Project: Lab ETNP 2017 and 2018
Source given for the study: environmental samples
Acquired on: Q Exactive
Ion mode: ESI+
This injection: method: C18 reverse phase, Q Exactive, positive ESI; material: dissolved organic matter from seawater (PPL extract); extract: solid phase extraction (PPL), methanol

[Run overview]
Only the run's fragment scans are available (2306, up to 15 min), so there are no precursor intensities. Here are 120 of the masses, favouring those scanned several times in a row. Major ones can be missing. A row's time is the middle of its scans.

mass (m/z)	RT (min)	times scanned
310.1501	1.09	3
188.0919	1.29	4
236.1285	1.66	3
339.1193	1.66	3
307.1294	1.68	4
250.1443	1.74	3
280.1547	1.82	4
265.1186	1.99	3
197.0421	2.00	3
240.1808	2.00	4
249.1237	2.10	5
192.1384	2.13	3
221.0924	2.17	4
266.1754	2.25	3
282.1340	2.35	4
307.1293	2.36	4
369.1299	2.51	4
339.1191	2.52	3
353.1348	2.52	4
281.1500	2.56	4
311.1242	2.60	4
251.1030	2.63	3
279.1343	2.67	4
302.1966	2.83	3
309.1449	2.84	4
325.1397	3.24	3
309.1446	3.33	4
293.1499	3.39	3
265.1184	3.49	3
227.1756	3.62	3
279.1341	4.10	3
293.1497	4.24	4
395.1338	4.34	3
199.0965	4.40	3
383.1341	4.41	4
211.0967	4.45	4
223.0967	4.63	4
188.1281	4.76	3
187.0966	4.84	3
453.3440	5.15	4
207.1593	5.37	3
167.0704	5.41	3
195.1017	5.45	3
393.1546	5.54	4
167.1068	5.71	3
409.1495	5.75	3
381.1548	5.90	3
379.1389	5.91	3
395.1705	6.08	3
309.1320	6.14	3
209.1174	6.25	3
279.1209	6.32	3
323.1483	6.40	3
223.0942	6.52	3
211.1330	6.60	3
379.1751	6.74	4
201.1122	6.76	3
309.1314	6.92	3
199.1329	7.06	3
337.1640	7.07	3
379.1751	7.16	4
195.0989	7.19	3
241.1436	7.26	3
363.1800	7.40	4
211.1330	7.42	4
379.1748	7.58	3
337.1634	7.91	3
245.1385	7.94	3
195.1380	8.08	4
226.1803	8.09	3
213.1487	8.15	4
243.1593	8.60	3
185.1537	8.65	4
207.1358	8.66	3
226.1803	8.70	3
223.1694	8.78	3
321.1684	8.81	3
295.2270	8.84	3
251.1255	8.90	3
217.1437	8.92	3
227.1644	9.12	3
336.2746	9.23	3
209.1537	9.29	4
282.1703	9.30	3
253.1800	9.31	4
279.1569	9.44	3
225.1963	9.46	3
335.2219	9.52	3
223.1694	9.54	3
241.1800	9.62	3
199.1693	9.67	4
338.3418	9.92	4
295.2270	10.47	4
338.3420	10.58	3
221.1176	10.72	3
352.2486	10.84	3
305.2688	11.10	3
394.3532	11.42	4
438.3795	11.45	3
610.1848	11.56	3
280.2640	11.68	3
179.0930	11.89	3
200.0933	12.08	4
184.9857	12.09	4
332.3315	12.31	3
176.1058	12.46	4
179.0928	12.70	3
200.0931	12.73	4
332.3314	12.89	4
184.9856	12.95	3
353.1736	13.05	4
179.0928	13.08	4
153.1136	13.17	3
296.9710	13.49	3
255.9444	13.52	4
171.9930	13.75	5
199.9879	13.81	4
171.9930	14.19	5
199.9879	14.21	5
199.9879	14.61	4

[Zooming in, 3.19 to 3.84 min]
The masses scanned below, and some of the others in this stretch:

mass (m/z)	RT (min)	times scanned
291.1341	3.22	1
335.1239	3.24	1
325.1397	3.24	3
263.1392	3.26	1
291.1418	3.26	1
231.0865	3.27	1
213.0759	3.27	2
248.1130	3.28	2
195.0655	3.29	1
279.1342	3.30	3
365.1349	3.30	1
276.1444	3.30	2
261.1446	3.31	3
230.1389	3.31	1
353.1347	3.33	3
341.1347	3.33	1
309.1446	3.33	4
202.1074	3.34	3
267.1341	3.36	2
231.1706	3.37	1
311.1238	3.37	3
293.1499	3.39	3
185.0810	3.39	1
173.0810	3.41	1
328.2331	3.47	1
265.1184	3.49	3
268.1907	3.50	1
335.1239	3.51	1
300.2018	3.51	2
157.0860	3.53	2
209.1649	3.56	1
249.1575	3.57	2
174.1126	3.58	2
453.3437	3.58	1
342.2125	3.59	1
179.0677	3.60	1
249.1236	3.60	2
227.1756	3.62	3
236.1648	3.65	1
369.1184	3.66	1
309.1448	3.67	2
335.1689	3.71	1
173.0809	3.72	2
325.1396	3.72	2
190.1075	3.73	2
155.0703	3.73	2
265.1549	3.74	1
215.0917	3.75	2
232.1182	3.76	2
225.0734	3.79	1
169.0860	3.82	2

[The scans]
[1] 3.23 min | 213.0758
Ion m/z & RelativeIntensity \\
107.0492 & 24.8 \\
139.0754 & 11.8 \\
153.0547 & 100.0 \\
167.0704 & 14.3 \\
The ion is C10H13O5+.
Fragment ions: 107.0492: C7H7O+; 139.0754: C8H11O2+ (C2H2O3 lost); 153.0547: C8H9O3+ (C2H4O2 lost); 167.0704: C9H11O3+ (CH2O2 lost)

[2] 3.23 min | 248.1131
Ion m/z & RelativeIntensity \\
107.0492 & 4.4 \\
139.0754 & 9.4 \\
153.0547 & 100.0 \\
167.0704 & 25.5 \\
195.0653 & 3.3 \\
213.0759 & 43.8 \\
C10H18NO6+; most likely C10H14O6 as [M+NH4]+. No structure assigned.
Fragment ions: 107.0492: C7H7O+; 139.0754: C8H11O2+; 153.0547: C8H9O3+; 167.0704: C9H11O3+; 213.0759: C10H13O5+ (H2O + NH3 lost)

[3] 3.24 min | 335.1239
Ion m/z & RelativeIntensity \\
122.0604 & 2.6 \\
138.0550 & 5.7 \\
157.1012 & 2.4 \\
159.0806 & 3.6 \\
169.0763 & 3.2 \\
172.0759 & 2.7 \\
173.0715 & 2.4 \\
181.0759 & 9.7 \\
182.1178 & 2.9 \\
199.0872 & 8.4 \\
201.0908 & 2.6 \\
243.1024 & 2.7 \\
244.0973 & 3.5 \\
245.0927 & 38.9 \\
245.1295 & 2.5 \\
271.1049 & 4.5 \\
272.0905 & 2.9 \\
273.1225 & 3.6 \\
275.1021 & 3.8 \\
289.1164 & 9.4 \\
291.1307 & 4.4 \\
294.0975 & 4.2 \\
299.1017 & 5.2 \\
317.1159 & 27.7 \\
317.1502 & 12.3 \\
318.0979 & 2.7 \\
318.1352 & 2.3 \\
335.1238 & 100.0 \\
The ion is C16H19N2O6+.
Fragment ions: 122.0604: C7H8NO+; 138.0550: C7H8NO2+; 157.1012: C12H13+; 159.0806: C11H11O+; 169.0763: C11H9N2+; 172.0759: C11H10NO+; 173.0715: C10H9N2O+; 181.0759: C12H9N2+; 182.1178: C10H16NO2+; 199.0872: C12H11N2O+; 243.1024: C15H15O3+ (CH4N2O3 lost); 244.0973: C14H14NO3+ (C2H5NO3 lost); 245.0927: C13H13N2O3+ (C3H6O3 lost); 245.1295: C14H17N2O2+ (C2H2O4 lost); 271.1049: C12H17NO6+•; 275.1021: C14H15N2O4+ (C2H4O2 lost); 294.0975: C14H16NO6+ (C2H3N lost); 318.0979: C16H16NO6+ (NH3 lost); 335.1238: C16H19N2O6+ precursor

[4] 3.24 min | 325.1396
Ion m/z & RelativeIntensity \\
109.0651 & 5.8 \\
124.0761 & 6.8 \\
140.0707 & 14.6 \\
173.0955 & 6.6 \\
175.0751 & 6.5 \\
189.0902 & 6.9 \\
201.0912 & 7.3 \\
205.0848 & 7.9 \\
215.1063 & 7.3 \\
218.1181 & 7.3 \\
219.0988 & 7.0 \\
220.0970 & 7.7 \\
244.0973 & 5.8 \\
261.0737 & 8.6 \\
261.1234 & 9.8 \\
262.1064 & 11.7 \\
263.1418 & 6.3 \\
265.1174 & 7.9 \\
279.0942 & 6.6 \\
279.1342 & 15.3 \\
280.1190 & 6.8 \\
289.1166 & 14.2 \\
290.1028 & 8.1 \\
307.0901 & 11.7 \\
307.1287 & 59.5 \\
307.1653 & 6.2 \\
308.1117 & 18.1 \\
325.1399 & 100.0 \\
The ion is C15H21N2O6+.
Fragment ions: 109.0651: C7H9O+; 124.0761: C7H10NO+; 140.0707: C7H10NO2+; 173.0955: C12H13O+; 175.0751: C11H11O2+; 201.0912: C13H13O2+; 215.1063: C14H15O2+; 218.1181: C13H16NO2+; 220.0970: C12H14NO3+; 244.0973: C14H14NO3+; 261.1234: C14H17N2O3+ (CH2O2 + H2O lost); 279.1342: C14H19N2O4+ (CH2O2 lost); 280.1190: C14H18NO5+ (CH3NO lost); 290.1028: C15H16NO5+ (H2O + NH3 lost); 307.1287: C15H19N2O5+ (H2O lost); 325.1399: C15H21N2O6+ precursor

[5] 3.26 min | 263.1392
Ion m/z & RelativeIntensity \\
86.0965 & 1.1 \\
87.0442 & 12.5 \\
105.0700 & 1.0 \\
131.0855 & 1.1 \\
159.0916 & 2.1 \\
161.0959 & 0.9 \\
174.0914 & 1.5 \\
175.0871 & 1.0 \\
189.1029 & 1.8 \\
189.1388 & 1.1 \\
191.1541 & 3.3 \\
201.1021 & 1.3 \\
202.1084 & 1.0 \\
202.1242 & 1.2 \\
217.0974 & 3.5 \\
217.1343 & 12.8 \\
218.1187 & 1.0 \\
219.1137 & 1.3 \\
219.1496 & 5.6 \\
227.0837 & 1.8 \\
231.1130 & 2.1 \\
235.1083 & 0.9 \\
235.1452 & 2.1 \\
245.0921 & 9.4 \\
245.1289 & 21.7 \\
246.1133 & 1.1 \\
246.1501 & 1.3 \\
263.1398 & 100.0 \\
The ion is C14H19N2O3+.
Fragment ions: 86.0965: C5H12N+; 87.0442: C4H7O2+; 105.0700: C8H9+; 131.0855: C10H11+; 159.0916: C10H11N2+; 161.0959: C11H13O+; 174.0914: C11H12NO+ (C3H7NO2 lost); 175.0871: C10H11N2O+ (C4H8O2 lost); 189.1029: C11H13N2O+ (C3H6O2 lost); 189.1388: C12H17N2+ (C2H2O3 lost); 191.1541: C12H19N2+ (C2O3 lost); 201.1021: C12H13N2O+ (C2H6O2 lost); 217.0974: C12H13N2O2+ (C2H6O lost); 217.1343: C13H17N2O+ (CH2O2 lost); 218.1187: C13H16NO2+ (CH3NO lost); 219.1137: C12H15N2O2+ (C2H4O lost); 219.1496: C13H19N2O+ (CO2 lost); 231.1130: C13H15N2O2+ (CH4O lost); 235.1083: C12H15N2O3+ (C2H4 lost); 235.1452: C13H19N2O2+ (CO lost); 245.1289: C14H17N2O2+ (H2O lost); 246.1133: C14H16NO3+ (NH3 lost); 263.1398: C14H19N2O3+ precursor

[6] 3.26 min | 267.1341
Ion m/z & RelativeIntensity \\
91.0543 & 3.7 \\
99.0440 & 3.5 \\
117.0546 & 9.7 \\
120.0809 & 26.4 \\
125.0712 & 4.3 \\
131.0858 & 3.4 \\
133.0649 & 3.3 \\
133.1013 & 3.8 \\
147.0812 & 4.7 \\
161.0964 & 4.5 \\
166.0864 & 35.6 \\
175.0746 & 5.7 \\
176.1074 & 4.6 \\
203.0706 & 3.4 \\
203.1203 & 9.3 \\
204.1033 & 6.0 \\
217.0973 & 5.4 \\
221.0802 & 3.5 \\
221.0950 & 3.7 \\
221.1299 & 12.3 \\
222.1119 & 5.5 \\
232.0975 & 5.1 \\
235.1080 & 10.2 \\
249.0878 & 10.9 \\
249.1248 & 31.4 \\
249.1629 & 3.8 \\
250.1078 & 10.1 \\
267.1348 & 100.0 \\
C13H19N2O4+; most likely C13H18N2O4 as [M+H]+. No structure assigned. Likely class: Carboxylic acids and derivatives.
Fragment ions: 91.0543: C7H7+; 99.0440: C5H7O2+; 117.0546: C5H9O3+; 120.0809: C8H10N+; 125.0712: C6H9N2O+; 131.0858: C10H11+; 133.0649: C9H9O+; 133.1013: C10H13+; 147.0812: C10H11O+; 161.0964: C11H13O+; 166.0864: C9H12NO2+; 175.0746: C11H11O2+ (C2H8N2O2 lost); 176.1074: C11H14NO+ (C2H5NO3 lost); 203.0706: C12H11O3+; 217.0973: C12H13N2O2+; 221.0802: C12H13O4+ (CH6N2 lost); 222.1119: C12H16NO3+ (CH3NO lost); 232.0975: C13H14NO3+ (H2O + NH3 lost); 235.1080: C12H15N2O3+ (CH4O lost); 250.1078: C13H16NO4+ (NH3 lost); 267.1348: C13H19N2O4+ precursor

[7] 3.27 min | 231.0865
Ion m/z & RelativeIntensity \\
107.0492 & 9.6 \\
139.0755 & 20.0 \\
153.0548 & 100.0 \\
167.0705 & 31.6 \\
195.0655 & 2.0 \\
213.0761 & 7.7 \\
Comes out with scan 2, and together they fit one molecule, C10H14O6, as [M+NH4]+ there and [M+H]+ here. The ion is then C10H15O6+.
Possible structures for C10H14O6 [M+H]+ (probability): 5% 3,4-bis(carboxymethyl)cyclopentane-1-carboxylic acid, O=C(O)CC1CC(C(=O)O)CC1CC(=O)O; 5% C=C(C(=O)O)C(CCCCC(=O)O)C(=O)O (in silico); 3% 3,3-bis(carboxymethyl)cyclopentane-1-carboxylic acid, O=C(O)CC1(CC(=O)O)CCC(C(=O)O)C1; 87% something else
Fragment ions: 107.0492: C7H7O+; 139.0755: C8H11O2+ (C2H4O4 lost); 153.0548: C8H9O3+ (C2H6O3 lost); 167.0705: C9H11O3+ (CH2O2 + H2O lost); 213.0761: C10H13O5+ (H2O lost)

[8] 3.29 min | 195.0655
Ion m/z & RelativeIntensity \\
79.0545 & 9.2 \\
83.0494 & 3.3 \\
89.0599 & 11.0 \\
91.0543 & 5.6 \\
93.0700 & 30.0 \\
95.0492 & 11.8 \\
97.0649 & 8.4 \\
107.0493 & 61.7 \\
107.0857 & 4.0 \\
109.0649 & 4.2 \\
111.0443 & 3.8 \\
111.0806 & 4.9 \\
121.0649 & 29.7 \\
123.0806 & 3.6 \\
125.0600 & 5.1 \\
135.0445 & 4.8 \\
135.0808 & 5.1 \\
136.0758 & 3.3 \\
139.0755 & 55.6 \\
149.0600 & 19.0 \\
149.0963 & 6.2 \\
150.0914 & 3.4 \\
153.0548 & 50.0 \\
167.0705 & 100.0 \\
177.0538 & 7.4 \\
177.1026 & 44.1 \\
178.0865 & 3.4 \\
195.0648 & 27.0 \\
Appears at about the same time as scan 2, and together they fit one molecule, C10H14O6, as [M+NH4]+ there and [M+H-2H2O]+ here. That would make the ion C10H11O4+.
Fragment ions: 79.0545: C6H7+; 91.0543: C7H7+; 93.0700: C7H9+; 95.0492: C6H7O+; 97.0649: C6H9O+ (C4H2O3 lost); 107.0493: C7H7O+ (C3H4O3 lost); 109.0649: C7H9O+ (C3H2O3 lost); 111.0806: C7H11O+ (C3O3 lost); 121.0649: C8H9O+ (C2H2O3 lost); 125.0600: C7H9O2+ (C3H2O2 lost); 135.0445: C8H7O2+ (C2H4O2 lost); 139.0755: C8H11O2+ (C2O2 lost); 149.0600: C9H9O2+ (CH2O2 lost); 153.0548: C8H9O3+ (C2H2O lost); 167.0705: C9H11O3+ (CO lost); 195.0648: C10H11O4+ precursor

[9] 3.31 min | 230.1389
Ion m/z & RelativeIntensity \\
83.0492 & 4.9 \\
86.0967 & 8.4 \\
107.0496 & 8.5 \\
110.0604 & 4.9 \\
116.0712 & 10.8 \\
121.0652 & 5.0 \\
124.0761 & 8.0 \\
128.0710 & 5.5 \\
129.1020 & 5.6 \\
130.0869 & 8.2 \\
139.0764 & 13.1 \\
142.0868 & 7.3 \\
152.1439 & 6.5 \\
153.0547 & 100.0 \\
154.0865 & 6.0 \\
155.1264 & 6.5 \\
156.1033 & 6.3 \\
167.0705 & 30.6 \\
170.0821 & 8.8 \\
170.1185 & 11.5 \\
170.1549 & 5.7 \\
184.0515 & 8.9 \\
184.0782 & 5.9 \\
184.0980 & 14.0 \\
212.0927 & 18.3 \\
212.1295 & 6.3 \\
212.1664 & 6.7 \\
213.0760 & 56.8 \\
The ion is C11H20NO4+.
Fragment ions: 83.0492: C5H7O+; 86.0967: C5H12N+; 107.0496: C7H7O+; 110.0604: C6H8NO+; 116.0712: C5H10NO2+; 121.0652: C8H9O+; 124.0761: C7H10NO+; 128.0710: C6H10NO2+; 130.0869: C6H12NO2+; 139.0764: C8H11O2+ (C3H9NO2 lost); 142.0868: C7H12NO2+ (C4H8O2 lost); 152.1439: C10H18N+ (CH2O4 lost); 153.0547: C8H9O3+; 154.0865: C8H12NO2+ (C3H8O2 lost); 167.0705: C9H11O3+; 170.0821: C8H12NO3+ (C3H8O lost); 170.1185: C9H16NO2+ (C2H4O2 lost); 184.0980: C9H14NO3+ (C2H6O lost)

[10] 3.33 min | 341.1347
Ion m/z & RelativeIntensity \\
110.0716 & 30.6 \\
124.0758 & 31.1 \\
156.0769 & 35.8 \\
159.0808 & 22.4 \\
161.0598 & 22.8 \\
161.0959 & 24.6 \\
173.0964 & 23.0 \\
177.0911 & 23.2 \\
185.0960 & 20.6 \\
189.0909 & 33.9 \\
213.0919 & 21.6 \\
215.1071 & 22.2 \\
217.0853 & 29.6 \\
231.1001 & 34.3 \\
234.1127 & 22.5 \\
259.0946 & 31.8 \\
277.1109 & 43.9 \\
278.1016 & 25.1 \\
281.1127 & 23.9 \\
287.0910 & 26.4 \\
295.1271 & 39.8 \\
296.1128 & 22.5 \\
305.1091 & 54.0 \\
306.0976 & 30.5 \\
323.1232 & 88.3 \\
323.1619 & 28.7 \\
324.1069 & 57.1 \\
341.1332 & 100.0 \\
The ion is C15H21N2O7+. Another ion of the same compound would help confirm this.
Fragment ions: 124.0758: C7H10NO+; 159.0808: C11H11O+; 161.0598: C10H9O2+; 161.0959: C11H13O+; 173.0964: C12H13O+; 177.0911: C11H13O2+; 185.0960: C13H13O+; 189.0909: C12H13O2+; 213.0919: C14H13O2+; 215.1071: C14H15O2+; 217.0853: C13H13O3+; 234.1127: C13H16NO3+; 281.1127: C13H17N2O5+ (C2H4O2 lost); 296.1128: C14H18NO6+ (CH3NO lost); 306.0976: C15H16NO6+ (H2O + NH3 lost); 323.1232: C15H19N2O6+ (H2O lost); 341.1332: C15H21N2O7+ precursor

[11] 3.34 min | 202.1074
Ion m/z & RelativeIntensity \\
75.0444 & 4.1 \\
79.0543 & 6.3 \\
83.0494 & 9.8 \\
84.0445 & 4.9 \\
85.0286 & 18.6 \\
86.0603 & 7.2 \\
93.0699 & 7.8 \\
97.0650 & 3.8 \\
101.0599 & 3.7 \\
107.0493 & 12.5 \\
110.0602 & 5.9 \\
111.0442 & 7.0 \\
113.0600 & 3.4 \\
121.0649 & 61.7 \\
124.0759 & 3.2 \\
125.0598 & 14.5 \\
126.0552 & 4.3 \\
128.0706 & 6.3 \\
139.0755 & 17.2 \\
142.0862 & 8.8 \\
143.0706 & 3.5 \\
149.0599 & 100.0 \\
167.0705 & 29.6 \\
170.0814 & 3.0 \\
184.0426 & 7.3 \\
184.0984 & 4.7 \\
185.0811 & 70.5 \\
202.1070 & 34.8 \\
The ion is C9H16NO4+.
Fragment ions: 75.0444: C3H7O2+; 79.0543: C6H7+; 83.0494: C5H7O+; 84.0445: C4H6NO+; 85.0286: C4H5O2+; 86.0603: C4H8NO+; 93.0699: C7H9+; 107.0493: C7H7O+; 110.0602: C6H8NO+ (C3H8O3 lost); 111.0442: C6H7O2+ (C3H9NO2 lost); 121.0649: C8H9O+; 125.0598: C7H9O2+ (C2H7NO2 lost); 126.0552: C6H8NO2+ (C3H8O2 lost); 128.0706: C6H10NO2+ (C3H6O2 lost); 139.0755: C8H11O2+ (CH5NO2 lost); 142.0862: C7H12NO2+ (C2H4O2 lost); 149.0599: C9H9O2+ (2 H2O + NH3 lost); 167.0705: C9H11O3+ (H2O + NH3 lost); 185.0811: C9H13O4+ (NH3 lost); 202.1070: C9H16NO4+ precursor

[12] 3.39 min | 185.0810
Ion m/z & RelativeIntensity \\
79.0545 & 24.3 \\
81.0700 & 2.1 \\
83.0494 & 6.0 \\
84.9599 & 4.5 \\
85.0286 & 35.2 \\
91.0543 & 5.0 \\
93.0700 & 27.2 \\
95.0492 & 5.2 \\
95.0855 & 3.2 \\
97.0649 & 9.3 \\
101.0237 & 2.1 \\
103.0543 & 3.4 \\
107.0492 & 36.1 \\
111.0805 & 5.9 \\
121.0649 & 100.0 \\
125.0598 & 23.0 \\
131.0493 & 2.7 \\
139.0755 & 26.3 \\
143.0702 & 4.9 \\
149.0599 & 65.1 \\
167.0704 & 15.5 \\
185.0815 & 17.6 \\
The ion is C9H13O4+.
Fragment ions: 79.0545: C6H7+; 83.0494: C5H7O+; 85.0286: C4H5O2+; 91.0543: C7H7+ (C2H6O4 lost); 93.0700: C7H9+ (C2H4O4 lost); 95.0492: C6H7O+ (C3H6O3 lost); 97.0649: C6H9O+ (C3H4O3 lost); 107.0492: C7H7O+ (C2H6O3 lost); 111.0805: C7H11O+ (C2H2O3 lost); 121.0649: C8H9O+ (CH2O2 + H2O lost); 125.0598: C7H9O2+ (C2H4O2 lost); 139.0755: C8H11O2+ (CH2O2 lost); 143.0702: C7H11O3+ (C2H2O lost); 149.0599: C9H9O2+ (2 H2O lost); 167.0704: C9H11O3+ (H2O lost); 185.0815: C9H13O4+ precursor

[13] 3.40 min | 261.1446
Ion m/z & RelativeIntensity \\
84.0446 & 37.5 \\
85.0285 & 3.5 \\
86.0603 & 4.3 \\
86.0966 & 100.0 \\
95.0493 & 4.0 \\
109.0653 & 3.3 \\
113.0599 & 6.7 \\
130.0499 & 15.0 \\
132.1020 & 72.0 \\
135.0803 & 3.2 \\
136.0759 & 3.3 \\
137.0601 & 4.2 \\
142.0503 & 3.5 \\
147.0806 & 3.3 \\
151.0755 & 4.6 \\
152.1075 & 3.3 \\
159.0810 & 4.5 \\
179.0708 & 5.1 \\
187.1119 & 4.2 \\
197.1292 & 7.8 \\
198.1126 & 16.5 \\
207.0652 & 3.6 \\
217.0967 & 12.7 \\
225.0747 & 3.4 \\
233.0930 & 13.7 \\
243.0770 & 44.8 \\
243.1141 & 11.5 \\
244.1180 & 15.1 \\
C11H21N2O5+; most likely C11H20N2O5 as [M+H]+. No structure assigned. Likely class: Carboxylic acids and derivatives.
Fragment ions: 84.0446: C4H6NO+; 86.0603: C4H8NO+; 86.0966: C5H12N+; 95.0493: C6H7O+; 113.0599: C6H9O2+; 130.0499: C5H8NO3+; 132.1020: C6H14NO2+; 137.0601: C8H9O2+; 151.0755: C9H11O2+; 179.0708: C10H11O3+; 197.1292: C10H17N2O2+ (CH2O2 + H2O lost); 198.1126: C10H16NO3+ (CH5NO2 lost); 244.1180: C11H18NO5+ (NH3 lost)

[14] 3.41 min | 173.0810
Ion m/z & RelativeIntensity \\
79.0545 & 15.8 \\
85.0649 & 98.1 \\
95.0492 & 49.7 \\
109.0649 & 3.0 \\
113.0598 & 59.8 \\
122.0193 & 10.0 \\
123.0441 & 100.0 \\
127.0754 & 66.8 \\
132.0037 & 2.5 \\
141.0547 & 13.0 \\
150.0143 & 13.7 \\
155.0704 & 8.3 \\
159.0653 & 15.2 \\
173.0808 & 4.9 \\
The ion is C8H13O4+.
Fragment ions: 79.0545: C6H7+ (C2H6O4 lost); 85.0649: C5H9O+ (C3H4O3 lost); 95.0492: C6H7O+ (C2H6O3 lost); 113.0598: C6H9O2+ (C2H4O2 lost); 123.0441: C7H7O2+; 127.0754: C7H11O2+ (CH2O2 lost); 141.0547: C7H9O3+ (CH4O lost); 155.0704: C8H11O3+ (H2O lost); 159.0653: C7H11O4+ (CH2 lost); 173.0808: C8H13O4+ precursor

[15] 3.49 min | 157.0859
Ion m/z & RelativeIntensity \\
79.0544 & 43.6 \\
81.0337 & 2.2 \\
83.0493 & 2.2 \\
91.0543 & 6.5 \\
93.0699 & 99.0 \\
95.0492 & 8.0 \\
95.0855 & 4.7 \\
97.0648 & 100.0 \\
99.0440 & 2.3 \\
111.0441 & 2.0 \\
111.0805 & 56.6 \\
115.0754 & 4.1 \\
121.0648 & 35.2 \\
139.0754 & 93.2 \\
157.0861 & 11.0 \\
The ion is C8H13O3+.
Fragment ions: 79.0544: C6H7+ (C2H6O3 lost); 91.0543: C7H7+; 93.0699: C7H9+ (CH2O2 + H2O lost); 95.0492: C6H7O+ (C2H6O2 lost); 95.0855: C7H11+ (CH2O3 lost); 97.0648: C6H9O+ (C2H4O2 lost); 111.0805: C7H11O+ (CH2O2 lost); 115.0754: C6H11O2+ (C2H2O lost); 121.0648: C8H9O+ (2 H2O lost); 139.0754: C8H11O2+ (H2O lost); 157.0861: C8H13O3+ precursor

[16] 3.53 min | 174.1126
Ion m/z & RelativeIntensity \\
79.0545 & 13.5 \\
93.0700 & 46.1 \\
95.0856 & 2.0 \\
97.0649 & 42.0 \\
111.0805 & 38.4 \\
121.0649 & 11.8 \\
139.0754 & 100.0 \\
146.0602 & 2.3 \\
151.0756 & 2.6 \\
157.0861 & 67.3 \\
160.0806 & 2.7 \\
C8H16NO3+; most likely C8H12O3 as [M+NH4]+. No structure assigned.
Fragment ions: 79.0545: C6H7+; 93.0700: C7H9+; 97.0649: C6H9O+ (C2H7NO2 lost); 111.0805: C7H11O+ (CH5NO2 lost); 121.0649: C8H9O+ (2 H2O + NH3 lost); 139.0754: C8H11O2+ (H2O + NH3 lost); 157.0861: C8H13O3+ (NH3 lost)

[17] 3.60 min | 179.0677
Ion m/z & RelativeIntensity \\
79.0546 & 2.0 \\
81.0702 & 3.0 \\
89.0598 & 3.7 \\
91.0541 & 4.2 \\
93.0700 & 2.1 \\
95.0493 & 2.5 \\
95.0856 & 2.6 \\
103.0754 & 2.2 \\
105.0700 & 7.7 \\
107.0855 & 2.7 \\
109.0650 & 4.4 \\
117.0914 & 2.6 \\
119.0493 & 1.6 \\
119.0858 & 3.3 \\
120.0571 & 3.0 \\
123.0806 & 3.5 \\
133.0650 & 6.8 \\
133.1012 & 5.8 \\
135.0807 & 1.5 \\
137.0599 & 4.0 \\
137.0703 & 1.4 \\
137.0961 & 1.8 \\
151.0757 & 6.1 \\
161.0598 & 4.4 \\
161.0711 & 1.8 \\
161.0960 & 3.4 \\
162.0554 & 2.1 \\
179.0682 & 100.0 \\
Elutes with scan 16, and together they fit one molecule, C8H12O3, as [M+NH4]+ there and [M+Na]+ here. So this ion is probably C8H12NaO3+.
Fragment ions: 79.0546: C6H7+; 81.0702: C6H9+ (C2H3NaO3 lost); 89.0598: C4H9O2+ (C4H3NaO lost); 91.0541: C7H7+; 93.0700: C7H9+ (CH3NaO3 lost); 95.0493: C6H7O+ (C2H5NaO2 lost); 95.0856: C7H11+ (CHNaO3 lost); 103.0754: C5H11O2+ (C3HNaO lost); 105.0700: C8H9+; 109.0650: C7H9O+ (CH3NaO2 lost); 119.0493: C8H7O+; 120.0571: C8H8O+•; 137.0599: C8H9O2+; 179.0682: C8H12NaO3+ precursor

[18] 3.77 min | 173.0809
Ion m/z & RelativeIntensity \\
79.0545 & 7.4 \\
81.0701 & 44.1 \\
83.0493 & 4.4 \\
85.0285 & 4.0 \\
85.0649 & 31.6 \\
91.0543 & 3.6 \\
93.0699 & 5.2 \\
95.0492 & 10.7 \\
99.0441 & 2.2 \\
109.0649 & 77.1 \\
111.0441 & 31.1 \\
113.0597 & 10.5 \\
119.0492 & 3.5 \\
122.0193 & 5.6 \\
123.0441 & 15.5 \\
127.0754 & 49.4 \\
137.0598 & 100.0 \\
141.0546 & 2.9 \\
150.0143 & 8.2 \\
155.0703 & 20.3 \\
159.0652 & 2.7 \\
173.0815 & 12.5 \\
The ion is C8H13O4+.
Fragment ions: 79.0545: C6H7+ (C2H6O4 lost); 81.0701: C6H9+ (C2H4O4 lost); 83.0493: C5H7O+ (C3H6O3 lost); 85.0649: C5H9O+ (C3H4O3 lost); 93.0699: C7H9+ (CH4O4 lost); 95.0492: C6H7O+ (C2H6O3 lost); 109.0649: C7H9O+ (CH2O2 + H2O lost); 111.0441: C6H7O2+ (C2H6O2 lost); 113.0597: C6H9O2+ (C2H4O2 lost); 123.0441: C7H7O2+; 127.0754: C7H11O2+ (CH2O2 lost); 137.0598: C8H9O2+ (2 H2O lost); 155.0703: C8H11O3+ (H2O lost); 173.0815: C8H13O4+ precursor

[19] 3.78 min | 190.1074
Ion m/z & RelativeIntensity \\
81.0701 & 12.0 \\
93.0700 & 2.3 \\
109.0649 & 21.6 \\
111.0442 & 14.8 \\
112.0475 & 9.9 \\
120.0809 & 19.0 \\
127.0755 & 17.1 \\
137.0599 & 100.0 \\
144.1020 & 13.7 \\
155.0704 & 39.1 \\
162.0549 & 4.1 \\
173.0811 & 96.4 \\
The ion is C8H16NO4+.
Fragment ions: 81.0701: C6H9+; 109.0649: C7H9O+; 111.0442: C6H7O2+; 127.0755: C7H11O2+ (CH5NO2 lost); 137.0599: C8H9O2+ (2 H2O + NH3 lost); 155.0704: C8H11O3+ (H2O + NH3 lost); 173.0811: C8H13O4+ (NH3 lost)

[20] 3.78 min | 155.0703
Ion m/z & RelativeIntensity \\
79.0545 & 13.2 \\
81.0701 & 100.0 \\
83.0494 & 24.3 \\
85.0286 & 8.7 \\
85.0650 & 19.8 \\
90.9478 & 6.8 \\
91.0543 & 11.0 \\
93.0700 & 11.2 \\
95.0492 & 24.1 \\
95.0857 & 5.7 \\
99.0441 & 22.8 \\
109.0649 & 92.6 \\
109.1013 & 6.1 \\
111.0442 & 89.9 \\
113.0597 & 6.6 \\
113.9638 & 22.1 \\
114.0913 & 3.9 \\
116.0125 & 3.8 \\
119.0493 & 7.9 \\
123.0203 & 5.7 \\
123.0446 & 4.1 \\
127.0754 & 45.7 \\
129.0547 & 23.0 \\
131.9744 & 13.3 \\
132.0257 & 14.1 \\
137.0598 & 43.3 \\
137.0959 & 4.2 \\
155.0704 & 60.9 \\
The ion is C8H11O3+.
Fragment ions: 79.0545: C6H7+ (C2H4O3 lost); 81.0701: C6H9+ (C2H2O3 lost); 83.0494: C5H7O+ (C3H4O2 lost); 85.0286: C4H5O2+ (C4H6O lost); 85.0650: C5H9O+ (C3H2O2 lost); 91.0543: C7H7+ (CH2O2 + H2O lost); 93.0700: C7H9+ (CH2O3 lost); 95.0492: C6H7O+ (C2H4O2 lost); 99.0441: C5H7O2+ (C3H4O lost); 109.0649: C7H9O+ (CH2O2 lost); 111.0442: C6H7O2+ (C2H4O lost); 113.0597: C6H9O2+ (C2H2O lost); 119.0493: C8H7O+ (2 H2O lost); 123.0446: C7H7O2+ (CH4O lost); 127.0754: C7H11O2+ (CO lost); 129.0547: C6H9O3+ (C2H2 lost); 137.0598: C8H9O2+ (H2O lost); 155.0704: C8H11O3+ precursor

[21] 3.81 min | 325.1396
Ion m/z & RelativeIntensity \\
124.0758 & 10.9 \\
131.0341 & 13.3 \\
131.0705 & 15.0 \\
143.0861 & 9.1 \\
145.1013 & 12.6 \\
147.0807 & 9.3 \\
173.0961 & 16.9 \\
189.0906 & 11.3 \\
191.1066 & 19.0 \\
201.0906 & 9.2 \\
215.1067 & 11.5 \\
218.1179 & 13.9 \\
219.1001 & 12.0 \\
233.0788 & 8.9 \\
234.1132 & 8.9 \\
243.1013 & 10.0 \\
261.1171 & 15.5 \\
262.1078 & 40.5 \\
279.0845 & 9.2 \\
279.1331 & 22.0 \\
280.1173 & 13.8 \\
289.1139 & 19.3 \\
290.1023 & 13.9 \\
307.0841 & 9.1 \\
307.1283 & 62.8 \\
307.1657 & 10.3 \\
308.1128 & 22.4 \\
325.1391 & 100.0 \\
The ion is C15H21N2O6+.
Fragment ions: 124.0758: C7H10NO+; 131.0341: C5H7O4+; 131.0705: C6H11O3+; 143.0861: C11H11+; 145.1013: C11H13+; 147.0807: C10H11O+; 173.0961: C12H13O+; 189.0906: C12H13O2+; 191.1066: C12H15O2+; 201.0906: C13H13O2+; 215.1067: C14H15O2+; 218.1179: C13H16NO2+; 234.1132: C13H16NO3+ (C2H5NO3 lost); 262.1078: C14H16NO4+ (CH5NO2 lost); 280.1173: C14H18NO5+ (CH3NO lost); 290.1023: C15H16NO5+ (H2O + NH3 lost); 307.1283: C15H19N2O5+ (H2O lost); 308.1128: C15H18NO6+ (NH3 lost); 325.1391: C15H21N2O6+ precursor

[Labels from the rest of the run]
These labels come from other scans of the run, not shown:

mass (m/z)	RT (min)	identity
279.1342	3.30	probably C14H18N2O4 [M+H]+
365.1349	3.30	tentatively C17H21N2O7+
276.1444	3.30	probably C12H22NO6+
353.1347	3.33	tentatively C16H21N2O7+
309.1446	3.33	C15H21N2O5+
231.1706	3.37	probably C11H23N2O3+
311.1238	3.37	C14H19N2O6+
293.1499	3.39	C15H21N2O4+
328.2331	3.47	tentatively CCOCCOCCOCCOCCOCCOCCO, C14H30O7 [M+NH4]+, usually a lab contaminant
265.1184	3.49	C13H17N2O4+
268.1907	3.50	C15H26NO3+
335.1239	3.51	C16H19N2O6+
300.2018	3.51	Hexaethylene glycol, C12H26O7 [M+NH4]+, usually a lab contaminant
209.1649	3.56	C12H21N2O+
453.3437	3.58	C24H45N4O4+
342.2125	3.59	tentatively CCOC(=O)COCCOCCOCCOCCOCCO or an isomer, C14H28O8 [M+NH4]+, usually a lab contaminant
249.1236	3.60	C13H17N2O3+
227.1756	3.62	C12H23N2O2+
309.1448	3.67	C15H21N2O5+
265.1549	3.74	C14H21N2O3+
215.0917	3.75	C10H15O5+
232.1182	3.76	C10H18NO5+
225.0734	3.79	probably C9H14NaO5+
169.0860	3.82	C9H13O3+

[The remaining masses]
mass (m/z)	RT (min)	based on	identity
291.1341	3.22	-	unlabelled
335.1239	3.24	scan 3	C16H19N2O6+
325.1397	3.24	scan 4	C15H21N2O6+
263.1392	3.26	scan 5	C14H19N2O3+
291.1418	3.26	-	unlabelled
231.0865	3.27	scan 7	probably C10H14O6 [M+H]+
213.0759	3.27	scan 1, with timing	probably [M+H-H2O]+ of the molecule that gives 231.0865 (C10H14O6)
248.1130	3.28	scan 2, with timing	probably [M+NH4]+ of the molecule that gives 231.0865 (C10H14O6)
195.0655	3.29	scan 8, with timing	probably [M+H-2H2O]+ of the molecule that gives 231.0865 (C10H14O6)
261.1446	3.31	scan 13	probably C11H20N2O5 [M+H]+
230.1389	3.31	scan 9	C11H20NO4+
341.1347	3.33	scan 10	probably C15H21N2O7+
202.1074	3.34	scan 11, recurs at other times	C9H16NO4+ (perhaps background, or a peak's tail)
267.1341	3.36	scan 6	probably C13H18N2O4 [M+H]+
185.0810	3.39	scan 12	C9H13O4+
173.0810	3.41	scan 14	C8H13O4+
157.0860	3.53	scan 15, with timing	probably [M+H]+ of the molecule that gives 174.1126 (C8H12O3)
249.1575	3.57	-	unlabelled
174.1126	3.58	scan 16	probably C8H12O3 [M+NH4]+
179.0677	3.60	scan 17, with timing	probably [M+Na]+ of the molecule that gives 174.1126 (C8H12O3)
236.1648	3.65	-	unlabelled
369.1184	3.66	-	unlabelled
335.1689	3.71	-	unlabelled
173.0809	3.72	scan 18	C8H13O4+
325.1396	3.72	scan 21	C15H21N2O6+
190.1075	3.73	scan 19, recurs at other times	C8H16NO4+ (perhaps background, or a peak's tail)
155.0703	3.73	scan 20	C8H11O3+

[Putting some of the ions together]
- At 3.27 min, 4 masses probably come from one molecule, C10H14O6: 231.0865 [M+H]+, 248.1130 [M+NH4]+, 213.0759 [M+H-H2O]+ and 195.0655 [M+H-2H2O]+.
- At 3.58 min, 3 masses probably come from one molecule, C8H12O3: 174.1126 [M+NH4]+, 157.0860 [M+H]+ and 179.0677 [M+Na]+.